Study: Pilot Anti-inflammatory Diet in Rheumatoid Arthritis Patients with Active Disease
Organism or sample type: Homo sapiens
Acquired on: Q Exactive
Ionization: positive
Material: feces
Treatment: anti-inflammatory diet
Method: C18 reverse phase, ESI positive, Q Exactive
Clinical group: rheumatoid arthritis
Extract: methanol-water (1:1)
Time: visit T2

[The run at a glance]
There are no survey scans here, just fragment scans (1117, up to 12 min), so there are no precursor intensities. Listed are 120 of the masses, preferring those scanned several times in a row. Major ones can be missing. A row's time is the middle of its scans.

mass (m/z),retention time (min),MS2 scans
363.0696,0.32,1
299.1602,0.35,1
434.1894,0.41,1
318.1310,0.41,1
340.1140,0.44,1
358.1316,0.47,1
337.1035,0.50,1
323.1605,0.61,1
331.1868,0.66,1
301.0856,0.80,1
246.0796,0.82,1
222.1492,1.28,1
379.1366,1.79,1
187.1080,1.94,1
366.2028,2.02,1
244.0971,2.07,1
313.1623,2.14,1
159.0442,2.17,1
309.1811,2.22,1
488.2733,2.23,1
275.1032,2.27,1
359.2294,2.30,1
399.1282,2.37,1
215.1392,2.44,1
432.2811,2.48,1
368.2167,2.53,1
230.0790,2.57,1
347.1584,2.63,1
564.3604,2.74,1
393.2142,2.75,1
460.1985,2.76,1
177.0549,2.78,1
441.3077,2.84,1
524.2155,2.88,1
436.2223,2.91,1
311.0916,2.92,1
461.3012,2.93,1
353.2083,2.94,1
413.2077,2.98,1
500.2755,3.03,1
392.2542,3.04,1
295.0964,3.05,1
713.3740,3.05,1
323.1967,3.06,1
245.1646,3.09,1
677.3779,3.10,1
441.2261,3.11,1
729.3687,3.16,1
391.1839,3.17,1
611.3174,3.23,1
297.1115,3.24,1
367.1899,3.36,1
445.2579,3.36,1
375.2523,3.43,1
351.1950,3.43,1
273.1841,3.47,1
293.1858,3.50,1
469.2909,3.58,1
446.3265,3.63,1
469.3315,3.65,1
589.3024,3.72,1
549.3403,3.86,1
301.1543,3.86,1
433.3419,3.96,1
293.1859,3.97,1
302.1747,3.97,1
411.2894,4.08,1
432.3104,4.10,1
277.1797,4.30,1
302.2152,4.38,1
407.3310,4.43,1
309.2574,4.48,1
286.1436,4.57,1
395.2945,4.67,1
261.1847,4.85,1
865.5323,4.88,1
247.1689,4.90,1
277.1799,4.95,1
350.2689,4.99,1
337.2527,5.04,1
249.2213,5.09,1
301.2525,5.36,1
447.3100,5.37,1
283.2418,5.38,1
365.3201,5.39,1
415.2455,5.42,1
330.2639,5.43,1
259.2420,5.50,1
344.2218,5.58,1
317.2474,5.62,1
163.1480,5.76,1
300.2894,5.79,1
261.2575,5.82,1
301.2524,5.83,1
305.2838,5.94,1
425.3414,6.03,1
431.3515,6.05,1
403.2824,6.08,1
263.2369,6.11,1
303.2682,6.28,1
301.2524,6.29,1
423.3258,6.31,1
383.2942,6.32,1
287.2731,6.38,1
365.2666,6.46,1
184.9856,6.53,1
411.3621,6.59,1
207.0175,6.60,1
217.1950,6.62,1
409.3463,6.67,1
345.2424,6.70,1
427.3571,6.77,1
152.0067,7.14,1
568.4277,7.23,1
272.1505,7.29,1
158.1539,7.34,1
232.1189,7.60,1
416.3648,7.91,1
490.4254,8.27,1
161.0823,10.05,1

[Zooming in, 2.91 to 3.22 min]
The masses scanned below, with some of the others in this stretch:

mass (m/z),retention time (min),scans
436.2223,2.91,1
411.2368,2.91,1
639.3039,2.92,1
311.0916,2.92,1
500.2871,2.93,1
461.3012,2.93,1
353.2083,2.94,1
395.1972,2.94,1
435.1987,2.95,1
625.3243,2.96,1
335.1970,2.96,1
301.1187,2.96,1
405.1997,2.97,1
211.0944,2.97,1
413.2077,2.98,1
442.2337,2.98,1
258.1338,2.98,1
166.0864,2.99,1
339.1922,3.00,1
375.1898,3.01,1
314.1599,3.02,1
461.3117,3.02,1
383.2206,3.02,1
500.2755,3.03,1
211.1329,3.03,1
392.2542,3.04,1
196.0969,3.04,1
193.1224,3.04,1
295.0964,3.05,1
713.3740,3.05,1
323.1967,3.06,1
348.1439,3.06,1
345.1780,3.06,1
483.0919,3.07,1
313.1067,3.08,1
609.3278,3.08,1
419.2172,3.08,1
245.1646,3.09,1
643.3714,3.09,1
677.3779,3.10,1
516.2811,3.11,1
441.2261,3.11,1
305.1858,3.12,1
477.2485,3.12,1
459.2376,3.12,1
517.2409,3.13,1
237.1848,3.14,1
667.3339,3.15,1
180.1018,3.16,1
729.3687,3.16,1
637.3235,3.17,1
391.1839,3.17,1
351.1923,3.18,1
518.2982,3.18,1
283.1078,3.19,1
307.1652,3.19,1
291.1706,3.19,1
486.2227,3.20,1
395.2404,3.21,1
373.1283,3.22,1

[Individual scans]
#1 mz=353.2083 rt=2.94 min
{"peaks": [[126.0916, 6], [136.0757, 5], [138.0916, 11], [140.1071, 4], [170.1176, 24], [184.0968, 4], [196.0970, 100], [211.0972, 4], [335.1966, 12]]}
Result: Likely formula C18H28N2O5 ([M+H]+, ion C18H29N2O5+).
Peak formulas, by exact mass:
  m/z 335.1966 C18H27N2O4+ loss of H2O
  m/z 211.0972 C11H15O4+
  m/z 196.0970 C10H14NO3+
  m/z 184.0968 C9H14NO3+
  m/z 170.1176 C9H16NO2+
  m/z 140.1071 C8H14NO+
  m/z 138.0916 C8H12NO+
  m/z 136.0757 C8H10NO+
  m/z 126.0916 C7H12NO+

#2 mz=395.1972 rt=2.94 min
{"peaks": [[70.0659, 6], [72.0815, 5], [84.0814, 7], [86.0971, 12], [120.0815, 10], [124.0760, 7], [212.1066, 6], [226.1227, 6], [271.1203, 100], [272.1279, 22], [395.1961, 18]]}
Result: Ion formula probably C23H27N2O4+. A better scan would help confirm this.
Peak formulas, by exact mass:
  m/z 395.1961 precursor
  m/z 272.1279 C16H18NO3+
  m/z 271.1203 C16H17NO3+•
  m/z 226.1227 C15H16NO+
  m/z 212.1066 C14H14NO+
  m/z 124.0760 C7H10NO+
  m/z 120.0815 C8H10N+
  m/z 86.0971 C5H12N+
  m/z 84.0814 C5H10N+
  m/z 72.0815 C4H10N+
  m/z 70.0659 C4H8N+

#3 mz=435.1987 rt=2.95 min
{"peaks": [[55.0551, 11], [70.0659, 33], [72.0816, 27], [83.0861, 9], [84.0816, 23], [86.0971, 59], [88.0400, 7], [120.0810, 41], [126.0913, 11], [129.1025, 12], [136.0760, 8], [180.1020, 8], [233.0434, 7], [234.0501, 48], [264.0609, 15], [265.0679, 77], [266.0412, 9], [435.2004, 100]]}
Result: Small ions: 136.0760 C8H10NO+, 129.1025 C6H13N2O+, 126.0913 C7H12NO+, 120.0810 C8H10N+, 88.0400 C3H6NO2+, 86.0971 C5H12N+, 83.0861 C6H11+, 70.0659 C4H8N+. Ranked ion formulas (unconfirmed): C19H27N6O6+, score 0.17.

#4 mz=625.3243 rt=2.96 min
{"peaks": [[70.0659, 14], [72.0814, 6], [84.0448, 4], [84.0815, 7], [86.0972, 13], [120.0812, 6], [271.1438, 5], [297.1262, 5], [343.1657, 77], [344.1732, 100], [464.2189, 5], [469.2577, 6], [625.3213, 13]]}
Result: Small ions: 120.0812 C8H10N+, 84.0815 C5H10N+, 72.0814 C4H10N+.

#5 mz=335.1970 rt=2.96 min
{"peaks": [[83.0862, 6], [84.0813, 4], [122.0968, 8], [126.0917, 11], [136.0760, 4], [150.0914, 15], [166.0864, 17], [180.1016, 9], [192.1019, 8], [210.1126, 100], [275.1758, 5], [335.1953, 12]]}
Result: Appears at about the same time as scan 1, and the two masses fit one molecule, C18H28N2O5, as [M+H]+ there and [M+H-H2O]+ here. The ion is then C18H27N2O4+.
Peak formulas, by exact mass:
  m/z 335.1953 precursor
  m/z 275.1758 C16H23N2O2+ loss of C2H4O2
  m/z 210.1126 C11H16NO3+
  m/z 192.1019 C11H14NO2+
  m/z 180.1016 C10H14NO2+
  m/z 166.0864 C9H12NO2+
  m/z 150.0914 C9H12NO+
  m/z 136.0760 C8H10NO+
  m/z 126.0917 C7H12NO+
  m/z 122.0968 C8H12N+
  m/z 84.0813 C5H10N+
  m/z 83.0862 C6H11+

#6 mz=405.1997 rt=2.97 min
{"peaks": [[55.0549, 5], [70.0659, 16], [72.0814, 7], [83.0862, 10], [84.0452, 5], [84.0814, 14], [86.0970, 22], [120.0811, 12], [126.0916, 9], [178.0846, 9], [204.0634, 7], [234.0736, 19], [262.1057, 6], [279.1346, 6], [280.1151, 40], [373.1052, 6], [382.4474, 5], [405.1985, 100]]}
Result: Small ions: 126.0916 C7H12NO+, 120.0811 C8H10N+, 86.0970 C5H12N+, 84.0814 C5H10N+, 83.0862 C6H11+, 72.0814 C4H10N+, 70.0659 C4H8N+, 55.0549 C4H7+.

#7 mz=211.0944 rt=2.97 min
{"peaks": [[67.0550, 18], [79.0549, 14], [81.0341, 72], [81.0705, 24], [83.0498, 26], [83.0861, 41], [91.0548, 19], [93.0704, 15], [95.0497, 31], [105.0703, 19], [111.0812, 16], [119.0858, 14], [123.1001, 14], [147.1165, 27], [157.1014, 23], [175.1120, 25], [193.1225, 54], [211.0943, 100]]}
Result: Ion formula probably C9H16NaO4+.
Possible structures for C9H16O4 [M+Na]+ (probability):
  Azelaic acid, O=C(O)CCCCCCCC(=O)O: 27%
  Suberic acid monomethyl ester, COC(=O)CCCCCCC(=O)O: 4%
  something else: 69%
Peak formulas, by exact mass:
  m/z 211.0943 precursor
  m/z 119.0858 C9H11+
  m/z 111.0812 C7H11O+
  m/z 105.0703 C8H9+
  m/z 95.0497 C6H7O+
  m/z 93.0704 C7H9+
  m/z 91.0548 C7H7+
  m/z 83.0861 C6H11+
  m/z 83.0498 C5H7O+
  m/z 81.0705 C6H9+
  m/z 81.0341 C5H5O+
  m/z 79.0549 C6H7+
  m/z 67.0550 C5H7+

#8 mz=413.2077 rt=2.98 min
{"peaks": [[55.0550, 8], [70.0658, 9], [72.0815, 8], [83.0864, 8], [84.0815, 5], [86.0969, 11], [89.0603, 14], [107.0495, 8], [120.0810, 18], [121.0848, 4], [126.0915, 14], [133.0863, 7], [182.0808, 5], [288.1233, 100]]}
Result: Ion formula probably C23H29N2O5+.
Peak formulas, by exact mass:
  m/z 288.1233 C16H18NO4+
  m/z 182.0808 C9H12NO3+
  m/z 126.0915 C7H12NO+
  m/z 120.0810 C8H10N+
  m/z 107.0495 C7H7O+
  m/z 86.0969 C5H12N+
  m/z 84.0815 C5H10N+
  m/z 83.0864 C6H11+
  m/z 72.0815 C4H10N+
  m/z 70.0658 C4H8N+
  m/z 55.0550 C4H7+

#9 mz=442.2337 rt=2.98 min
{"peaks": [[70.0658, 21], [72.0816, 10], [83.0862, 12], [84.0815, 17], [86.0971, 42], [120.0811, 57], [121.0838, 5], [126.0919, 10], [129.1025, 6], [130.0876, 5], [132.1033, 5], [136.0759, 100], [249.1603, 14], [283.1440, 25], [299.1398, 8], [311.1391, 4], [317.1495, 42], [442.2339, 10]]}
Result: Likely formula C24H31N3O5 ([M+H]+, ion C24H32N3O5+).
Possible structures for C24H31N3O5 [M+H]+ (probability):
  Tyr-Phe-Leu, CC(C)CC(NC(=O)C(Cc1ccccc1)NC(=O)C(N)Cc1ccc(O)cc1)C(=O)O: 9%
  Phe-Tyr-Ile, CCC(C)C(NC(=O)C(Cc1ccc(O)cc1)NC(=O)C(N)Cc1ccccc1)C(=O)O: 5%
  Phe-Tyr-Leu, CC(C)CC(NC(=O)C(Cc1ccc(O)cc1)NC(=O)C(N)Cc1ccccc1)C(=O)O: 3%
  Tyr-Phe-Ile, CCC(C)C(NC(=O)C(Cc1ccccc1)NC(=O)C(N)Cc1ccc(O)cc1)C(=O)O: 3%
  Tyr-Leu-Phe, CC(C)CC(NC(=O)C(N)Cc1ccc(O)cc1)C(=O)NC(Cc1ccccc1)C(=O)O: 3%
  something else: 77%
Peak formulas, by exact mass:
  m/z 442.2339 precursor
  m/z 317.1495 C17H21N2O4+
  m/z 311.1391 C18H19N2O3+
  m/z 299.1398 C17H19N2O3+
  m/z 283.1440 C17H19N2O2+
  m/z 249.1603 C14H21N2O2+
  m/z 136.0759 C8H10NO+
  m/z 129.1025 C6H13N2O+
  m/z 126.0919 C7H12NO+
  m/z 120.0811 C8H10N+
  m/z 86.0971 C5H12N+
  m/z 84.0815 C5H10N+
  m/z 83.0862 C6H11+
  m/z 72.0816 C4H10N+
  m/z 70.0658 C4H8N+

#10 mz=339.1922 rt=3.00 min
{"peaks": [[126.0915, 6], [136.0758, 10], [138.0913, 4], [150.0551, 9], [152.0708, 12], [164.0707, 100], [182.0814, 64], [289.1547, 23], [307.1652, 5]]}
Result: Ranked ion formulas (unconfirmed): C17H27N2O5+, score 0.71. The first would be C17H26N2O5 as [M+H]+. If C17H27N2O5+: peaks explained: 307.1652 C16H23N2O4+, 289.1547 C16H21N2O3+, 182.0814 C9H12NO3+, 164.0707 C9H10NO2+, 152.0708 C8H10NO2+, 150.0551 C8H8NO2+, 138.0913 C8H12NO+, 136.0758 C8H10NO+, 126.0915 C7H12NO+.

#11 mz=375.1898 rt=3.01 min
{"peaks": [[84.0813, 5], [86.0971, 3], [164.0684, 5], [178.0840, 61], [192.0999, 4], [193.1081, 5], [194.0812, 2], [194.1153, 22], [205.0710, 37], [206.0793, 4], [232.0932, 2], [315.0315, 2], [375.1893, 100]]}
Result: Elutes with scan 1, and the two masses fit one molecule, C18H28N2O5, as [M+H]+ there and [M+Na]+ here. The ion is then C18H28N2NaO5+.
Peak formulas, by exact mass:
  m/z 375.1893 precursor
  m/z 206.0793 C9H13NNaO3+
  m/z 205.0710 C9H12NNaO3+•
  m/z 194.1153 C9H17NNaO2+
  m/z 194.0812 C10H12NO3+
  m/z 193.1081 C8H17O5+
  m/z 192.0999 C9H15NNaO2+
  m/z 178.0840 C8H13NNaO2+
  m/z 164.0684 C7H11NNaO2+
  m/z 86.0971 C5H12N+
  m/z 84.0813 C5H10N+

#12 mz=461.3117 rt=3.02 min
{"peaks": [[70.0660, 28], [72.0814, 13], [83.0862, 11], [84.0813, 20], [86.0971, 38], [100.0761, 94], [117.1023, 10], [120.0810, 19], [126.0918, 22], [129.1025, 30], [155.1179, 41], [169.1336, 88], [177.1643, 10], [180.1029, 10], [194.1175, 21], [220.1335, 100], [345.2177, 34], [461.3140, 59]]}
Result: Small ions: 169.1336 C9H17N2O+, 155.1179 C8H15N2O+, 129.1025 C6H13N2O+, 126.0918 C7H12NO+, 120.0810 C8H10N+, 117.1023 C5H13N2O+, 100.0761 C5H10NO+, 86.0971 C5H12N+, 84.0813 C5H10N+, 83.0862 C6H11+, 72.0814 C4H10N+. Ranked ion formulas (unconfirmed): C25H41N4O4+, score 0.23.

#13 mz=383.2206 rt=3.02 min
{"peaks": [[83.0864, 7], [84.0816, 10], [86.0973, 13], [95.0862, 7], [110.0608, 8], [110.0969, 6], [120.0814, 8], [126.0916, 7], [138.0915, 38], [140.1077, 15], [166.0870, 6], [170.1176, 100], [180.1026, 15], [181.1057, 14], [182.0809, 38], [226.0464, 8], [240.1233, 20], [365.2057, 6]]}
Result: Small ions: 170.1176 C9H16NO2+, 166.0870 C9H12NO2+, 140.1077 C8H14NO+, 138.0915 C8H12NO+, 126.0916 C7H12NO+, 120.0814 C8H10N+, 110.0969 C7H12N+, 110.0608 C6H8NO+, 95.0862 C7H11+.

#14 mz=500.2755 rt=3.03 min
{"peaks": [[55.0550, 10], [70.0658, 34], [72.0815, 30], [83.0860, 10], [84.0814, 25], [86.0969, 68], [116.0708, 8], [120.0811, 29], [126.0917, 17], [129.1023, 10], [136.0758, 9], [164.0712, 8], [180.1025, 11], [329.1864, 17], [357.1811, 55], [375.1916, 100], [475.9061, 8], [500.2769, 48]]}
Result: Likely formula C27H37N3O6 ([M+H]+, ion C27H38N3O6+). A better scan would help confirm this.
Peak formulas, by exact mass:
  m/z 500.2769 precursor
  m/z 375.1916 C20H27N2O5+
  m/z 357.1811 C20H25N2O4+
  m/z 329.1864 C19H25N2O3+
  m/z 180.1025 C10H14NO2+
  m/z 164.0712 C9H10NO2+
  m/z 136.0758 C8H10NO+
  m/z 129.1023 C6H13N2O+
  m/z 126.0917 C7H12NO+
  m/z 120.0811 C8H10N+
  m/z 116.0708 C5H10NO2+
  m/z 86.0969 C5H12N+
  m/z 84.0814 C5H10N+
  m/z 83.0860 C6H11+
  m/z 72.0815 C4H10N+
  m/z 70.0658 C4H8N+
  m/z 55.0550 C4H7+

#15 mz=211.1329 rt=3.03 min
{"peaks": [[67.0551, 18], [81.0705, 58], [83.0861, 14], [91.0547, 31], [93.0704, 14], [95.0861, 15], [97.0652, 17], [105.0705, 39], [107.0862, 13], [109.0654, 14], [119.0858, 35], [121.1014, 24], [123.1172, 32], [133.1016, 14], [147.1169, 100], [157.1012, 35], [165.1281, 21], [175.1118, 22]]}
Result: A weak lead: FA 12:2;O2, C12H20O4, [M+H-H2O]+.
Peak formulas, by exact mass:
  m/z 175.1118 C12H15O+ loss of 2 H2O
  m/z 165.1281 C11H17O+ loss of CH2O2
  m/z 157.1012 C12H13+ loss of 3 H2O
  m/z 147.1169 C11H15+ loss of CH2O2 + H2O
  m/z 133.1016 C10H13+ loss of C2H6O3
  m/z 123.1172 C9H15+ loss of C3H4O3
  m/z 121.1014 C9H13+ loss of C3H6O3
  m/z 119.0858 C9H11+ loss of C3H8O3
  m/z 109.0654 C7H9O+
  m/z 107.0862 C8H11+
  m/z 105.0705 C8H9+
  m/z 97.0652 C6H9O+
  m/z 95.0861 C7H11+
  m/z 93.0704 C7H9+
  m/z 91.0547 C7H7+
  m/z 83.0861 C6H11+
  m/z 81.0705 C6H9+
  m/z 67.0551 C5H7+

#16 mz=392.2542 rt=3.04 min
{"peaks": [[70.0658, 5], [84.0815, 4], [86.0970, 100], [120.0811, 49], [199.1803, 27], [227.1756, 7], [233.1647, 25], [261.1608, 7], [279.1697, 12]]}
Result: Likely formula C21H33N3O4 ([M+H]+, ion C21H34N3O4+).
Possible structures for C21H33N3O4 [M+H]+ (probability):
  Ile-Phe-Ile, CCC(C)C(N)C(=O)NC(Cc1ccccc1)C(=O)NC(C(=O)O)C(C)CC: 9%
  Leu-Phe-Ile, CCC(C)C(NC(=O)C(Cc1ccccc1)NC(=O)C(N)CC(C)C)C(=O)O: 7%
  Leu-Phe-Leu, CC(C)CC(N)C(=O)NC(Cc1ccccc1)C(=O)NC(CC(C)C)C(=O)O: 5%
  Ile-Phe-Leu, CCC(C)C(N)C(=O)NC(Cc1ccccc1)C(=O)NC(CC(C)C)C(=O)O: 3%
  something else: 76%
Peak formulas, by exact mass:
  m/z 261.1608 C15H21N2O2+
  m/z 233.1647 C14H21N2O+
  m/z 227.1756 C12H23N2O2+
  m/z 199.1803 C11H23N2O+
  m/z 120.0811 C8H10N+
  m/z 86.0970 C5H12N+
  m/z 84.0815 C5H10N+
  m/z 70.0658 C4H8N+

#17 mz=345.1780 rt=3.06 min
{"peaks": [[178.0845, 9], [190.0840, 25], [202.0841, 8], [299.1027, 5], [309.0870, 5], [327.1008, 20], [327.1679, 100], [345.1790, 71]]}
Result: Ion formula probably C17H26N2NaO4+. Another ion of the same compound would help confirm this.
Peak formulas, by exact mass:
  m/z 345.1790 precursor
  m/z 327.1679 C17H24N2NaO3+ loss of H2O
  m/z 202.0841 C10H13NNaO2+
  m/z 190.0840 C9H13NNaO2+
  m/z 178.0845 C8H13NNaO2+

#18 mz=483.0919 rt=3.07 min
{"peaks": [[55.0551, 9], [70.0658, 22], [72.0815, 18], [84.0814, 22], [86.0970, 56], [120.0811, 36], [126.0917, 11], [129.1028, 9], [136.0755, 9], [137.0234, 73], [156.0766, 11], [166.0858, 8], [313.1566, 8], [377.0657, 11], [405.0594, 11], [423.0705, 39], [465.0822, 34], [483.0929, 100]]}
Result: Precursor loses H2O to 465.0822. Small ions: 156.0766 C6H10N3O2+, 129.1028 C6H13N2O+, 126.0917 C7H12NO+, 120.0811 C8H10N+, 86.0970 C5H12N+, 84.0814 C5H10N+, 72.0815 C4H10N+, 70.0658 C4H8N+. Ranked ion formulas (unconfirmed): C18H20N4O10P+, score 0.15.

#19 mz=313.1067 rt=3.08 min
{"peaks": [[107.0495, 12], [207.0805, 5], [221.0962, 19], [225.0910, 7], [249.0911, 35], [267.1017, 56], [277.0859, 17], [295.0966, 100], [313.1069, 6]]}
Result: Likely formula C18H16O5 ([M+H]+, ion C18H17O5+).
Peak formulas, by exact mass:
  m/z 313.1069 precursor
  m/z 295.0966 C18H15O4+ loss of H2O
  m/z 277.0859 C18H13O3+ loss of 2 H2O
  m/z 267.1017 C17H15O3+ loss of CH2O2
  m/z 249.0911 C17H13O2+ loss of CH2O2 + H2O
  m/z 225.0910 C15H13O2+ loss of C3H4O3
  m/z 221.0962 C16H13O+ loss of C2H4O4
  m/z 207.0805 C15H11O+
  m/z 107.0495 C7H7O+

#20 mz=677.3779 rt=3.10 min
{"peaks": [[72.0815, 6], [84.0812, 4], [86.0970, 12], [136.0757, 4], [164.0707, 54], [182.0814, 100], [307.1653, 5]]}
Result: Small ions: 86.0970 C5H12N+, 72.0815 C4H10N+. Ranked ion formulas (unconfirmed): C37H54N2NaO8+, score 0.15.

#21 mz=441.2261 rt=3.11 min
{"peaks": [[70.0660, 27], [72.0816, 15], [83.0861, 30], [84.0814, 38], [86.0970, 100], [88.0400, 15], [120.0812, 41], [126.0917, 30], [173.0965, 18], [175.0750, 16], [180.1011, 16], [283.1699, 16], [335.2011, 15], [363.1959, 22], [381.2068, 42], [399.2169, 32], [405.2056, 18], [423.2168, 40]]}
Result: Precursor loses H2O to 423.2168, 2 H2O to 405.2056, C2H2O to 399.2169, C2H4O2 to 381.2068. Small ions: 126.0917 C7H12NO+, 120.0812 C8H10N+, 88.0400 C3H6NO2+, 86.0970 C5H12N+, 84.0814 C5H10N+, 83.0861 C6H11+. Ranked ion formulas (unconfirmed): C21H34ClN4O4+, score 0.11.

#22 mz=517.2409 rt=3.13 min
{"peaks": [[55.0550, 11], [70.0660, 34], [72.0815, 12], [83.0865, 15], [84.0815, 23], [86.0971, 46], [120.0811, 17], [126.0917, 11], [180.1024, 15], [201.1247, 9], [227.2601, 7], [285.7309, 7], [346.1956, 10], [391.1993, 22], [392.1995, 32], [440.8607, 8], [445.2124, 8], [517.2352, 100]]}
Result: Small ions: 126.0917 C7H12NO+, 120.0811 C8H10N+, 86.0971 C5H12N+, 84.0815 C5H10N+, 72.0815 C4H10N+.

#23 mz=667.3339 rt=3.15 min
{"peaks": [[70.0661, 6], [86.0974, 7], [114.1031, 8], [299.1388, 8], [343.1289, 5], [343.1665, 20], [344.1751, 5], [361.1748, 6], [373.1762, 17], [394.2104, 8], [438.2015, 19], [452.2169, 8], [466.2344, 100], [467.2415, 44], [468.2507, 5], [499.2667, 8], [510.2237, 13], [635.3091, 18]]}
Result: Precursor loses CH4O to 635.3091. Small ions: 114.1031 C5H12N3+.

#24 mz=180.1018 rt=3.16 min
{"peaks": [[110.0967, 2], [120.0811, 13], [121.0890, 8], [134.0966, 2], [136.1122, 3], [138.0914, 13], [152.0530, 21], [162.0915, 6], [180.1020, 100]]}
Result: Composition C10H14NO2+; not identified further.
Peak formulas, by exact mass:
  m/z 180.1020 precursor
  m/z 162.0915 C10H12NO+ loss of H2O
  m/z 138.0914 C8H12NO+ loss of C2H2O
  m/z 136.1122 C9H14N+ loss of CO2
  m/z 134.0966 C9H12N+ loss of CH2O2
  m/z 121.0890 C8H11N+•
  m/z 120.0811 C8H10N+ loss of C2H4O2
  m/z 110.0967 C7H12N+ loss of C3H2O2

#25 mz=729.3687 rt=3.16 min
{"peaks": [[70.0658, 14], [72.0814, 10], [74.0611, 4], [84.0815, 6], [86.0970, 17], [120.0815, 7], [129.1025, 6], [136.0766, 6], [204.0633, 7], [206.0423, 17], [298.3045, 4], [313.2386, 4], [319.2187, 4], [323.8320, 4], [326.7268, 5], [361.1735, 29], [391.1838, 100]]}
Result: Small ions: 136.0766 C8H10NO+, 129.1025 C6H13N2O+, 120.0815 C8H10N+, 86.0970 C5H12N+, 84.0815 C5H10N+, 72.0814 C4H10N+, 70.0658 C4H8N+.

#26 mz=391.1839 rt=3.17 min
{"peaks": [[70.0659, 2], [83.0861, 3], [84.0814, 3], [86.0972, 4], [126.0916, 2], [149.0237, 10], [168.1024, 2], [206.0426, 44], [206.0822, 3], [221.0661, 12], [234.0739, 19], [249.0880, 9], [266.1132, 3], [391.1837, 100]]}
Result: Ion formula probably C18H28N2NaO6+. Another ion of the same compound would help confirm this.
Peak formulas, by exact mass:
  m/z 391.1837 precursor
  m/z 249.0880 C12H13N2O4+
  m/z 234.0739 C10H13NNaO4+
  m/z 221.0661 C9H12NNaO4+•
  m/z 206.0822 C11H12NO3+
  m/z 206.0426 C8H9NNaO4+
  m/z 168.1024 C9H14NO2+
  m/z 149.0237 C8H5O3+
  m/z 126.0916 C7H12NO+
  m/z 86.0972 C5H12N+
  m/z 84.0814 C5H10N+
  m/z 83.0861 C6H11+
  m/z 70.0659 C4H8N+

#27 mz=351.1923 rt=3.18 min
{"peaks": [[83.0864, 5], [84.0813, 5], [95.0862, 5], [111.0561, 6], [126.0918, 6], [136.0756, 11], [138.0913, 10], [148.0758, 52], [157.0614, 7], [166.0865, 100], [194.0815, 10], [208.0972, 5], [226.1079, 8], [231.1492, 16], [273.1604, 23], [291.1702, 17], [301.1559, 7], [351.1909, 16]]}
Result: Ion formula probably C18H27N2O5+.
Peak formulas, by exact mass:
  m/z 351.1909 precursor
  m/z 301.1559 C17H21N2O3+
  m/z 291.1702 C16H23N2O3+ loss of C2H4O2
  m/z 273.1604 C16H21N2O2+ loss of C2H6O3
  m/z 231.1492 C14H19N2O+
  m/z 226.1079 C11H16NO4+
  m/z 208.0972 C11H14NO3+
  m/z 194.0815 C10H12NO3+
  m/z 166.0865 C9H12NO2+
  m/z 157.0614 C6H9N2O3+
  m/z 148.0758 C9H10NO+
  m/z 138.0913 C8H12NO+
  m/z 136.0756 C8H10NO+
  m/z 126.0918 C7H12NO+
  m/z 111.0561 C5H7N2O+
  m/z 95.0862 C7H11+
  m/z 84.0813 C5H10N+
  m/z 83.0864 C6H11+

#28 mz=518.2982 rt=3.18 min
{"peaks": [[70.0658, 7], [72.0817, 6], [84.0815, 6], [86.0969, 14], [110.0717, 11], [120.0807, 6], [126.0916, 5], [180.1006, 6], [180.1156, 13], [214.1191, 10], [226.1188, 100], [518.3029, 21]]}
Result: Small ions: 120.0807 C8H10N+, 110.0717 C5H8N3+, 86.0969 C5H12N+, 84.0815 C5H10N+, 70.0658 C4H8N+.

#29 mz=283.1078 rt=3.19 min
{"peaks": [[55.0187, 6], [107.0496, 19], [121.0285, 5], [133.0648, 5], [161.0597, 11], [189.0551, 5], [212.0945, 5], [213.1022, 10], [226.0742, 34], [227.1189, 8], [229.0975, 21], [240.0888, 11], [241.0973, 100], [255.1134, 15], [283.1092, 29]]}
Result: Ion formula probably C16H15N2O3+. Another ion of the same compound would help confirm this.
Peak formulas, by exact mass:
  m/z 283.1092 precursor
  m/z 255.1134 C15H15N2O2+ loss of CO
  m/z 241.0973 C14H13N2O2+ loss of C2H2O
  m/z 229.0975 C13H13N2O2+ loss of C3H2O
  m/z 227.1189 C14H15N2O+ loss of C2O2
  m/z 226.0742 C13H10N2O2+•
  m/z 213.1022 C13H13N2O+ loss of C3H2O2
  m/z 189.0551 C11H9O3+ loss of C5H6N2
  m/z 161.0597 C10H9O2+
  m/z 133.0648 C9H9O+
  m/z 121.0285 C7H5O2+
  m/z 107.0496 C7H7O+
  m/z 55.0187 C3H3O+

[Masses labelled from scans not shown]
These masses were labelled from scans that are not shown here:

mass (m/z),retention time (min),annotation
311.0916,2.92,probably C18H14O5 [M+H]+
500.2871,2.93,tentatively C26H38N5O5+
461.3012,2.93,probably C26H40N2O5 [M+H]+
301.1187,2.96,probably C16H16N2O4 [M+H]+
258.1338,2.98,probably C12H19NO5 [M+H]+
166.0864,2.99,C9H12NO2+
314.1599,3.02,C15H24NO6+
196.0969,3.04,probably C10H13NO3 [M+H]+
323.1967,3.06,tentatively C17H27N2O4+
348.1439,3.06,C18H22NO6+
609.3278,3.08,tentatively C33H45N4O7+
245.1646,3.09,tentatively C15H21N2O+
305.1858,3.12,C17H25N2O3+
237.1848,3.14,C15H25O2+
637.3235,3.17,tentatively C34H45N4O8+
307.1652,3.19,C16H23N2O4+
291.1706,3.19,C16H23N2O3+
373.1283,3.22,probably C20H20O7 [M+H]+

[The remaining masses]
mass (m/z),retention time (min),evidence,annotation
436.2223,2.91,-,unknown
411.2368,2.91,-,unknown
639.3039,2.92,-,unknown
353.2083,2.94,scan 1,probably C18H28N2O5 [M+H]+
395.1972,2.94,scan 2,tentatively C23H27N2O4+
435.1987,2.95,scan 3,unknown
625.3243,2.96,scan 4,unknown
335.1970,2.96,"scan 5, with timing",probably [M+H-H2O]+ of the molecule that gives 353.2083 (C18H28N2O5)
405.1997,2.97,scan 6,unknown
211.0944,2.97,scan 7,tentatively C9H16NaO4+
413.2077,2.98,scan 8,tentatively C23H29N2O5+
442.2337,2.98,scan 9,probably C24H31N3O5 [M+H]+
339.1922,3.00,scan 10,unknown
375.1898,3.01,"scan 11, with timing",probably [M+Na]+ of the molecule that gives 353.2083 (C18H28N2O5)
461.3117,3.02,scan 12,unknown
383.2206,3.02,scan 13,unknown
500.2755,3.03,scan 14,probably C27H37N3O6 [M+H]+
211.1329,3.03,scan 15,"tentatively FA 12:2;O2, C12H20O4 [M+H-H2O]+"
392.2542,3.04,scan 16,probably C21H33N3O4 [M+H]+
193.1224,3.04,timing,probably [M+H-2H2O]+ of the molecule that gives 211.1329 (tentatively FA 12:2;O2)
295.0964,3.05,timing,probably [M+H-H2O]+ of the molecule that gives 313.1067 (C18H16O5)
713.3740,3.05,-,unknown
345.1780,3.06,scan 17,tentatively C17H26N2NaO4+
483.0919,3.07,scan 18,unknown
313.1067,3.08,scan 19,probably C18H16O5 [M+H]+
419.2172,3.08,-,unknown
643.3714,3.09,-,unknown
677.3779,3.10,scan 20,unknown
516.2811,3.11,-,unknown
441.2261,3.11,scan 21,unknown
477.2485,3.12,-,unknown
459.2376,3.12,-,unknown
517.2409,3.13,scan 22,unknown
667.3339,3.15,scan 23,unknown
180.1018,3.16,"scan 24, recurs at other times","C10H14NO2+ (perhaps background, or a peak's tail)"
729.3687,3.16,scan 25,unknown
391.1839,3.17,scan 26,tentatively C18H28N2NaO6+
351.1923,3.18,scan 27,tentatively C18H27N2O5+
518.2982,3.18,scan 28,unknown
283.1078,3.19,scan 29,tentatively C16H15N2O3+
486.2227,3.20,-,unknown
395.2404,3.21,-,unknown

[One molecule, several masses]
- At 2.94 min, 3 masses probably come from one molecule, C18H28N2O5: 353.2083 [M+H]+, 375.1898 [M+Na]+ and 335.1970 [M+H-H2O]+.
- At 3.03 min, 2 masses probably come from one molecule, tentatively FA 12:2;O2 (C12H20O4): 211.1329 [M+H-H2O]+ and 193.1224 [M+H-2H2O]+.
- At 3.08 min, 2 masses probably come from one molecule, C18H16O5: 313.1067 [M+H]+ and 295.0964 [M+H-H2O]+.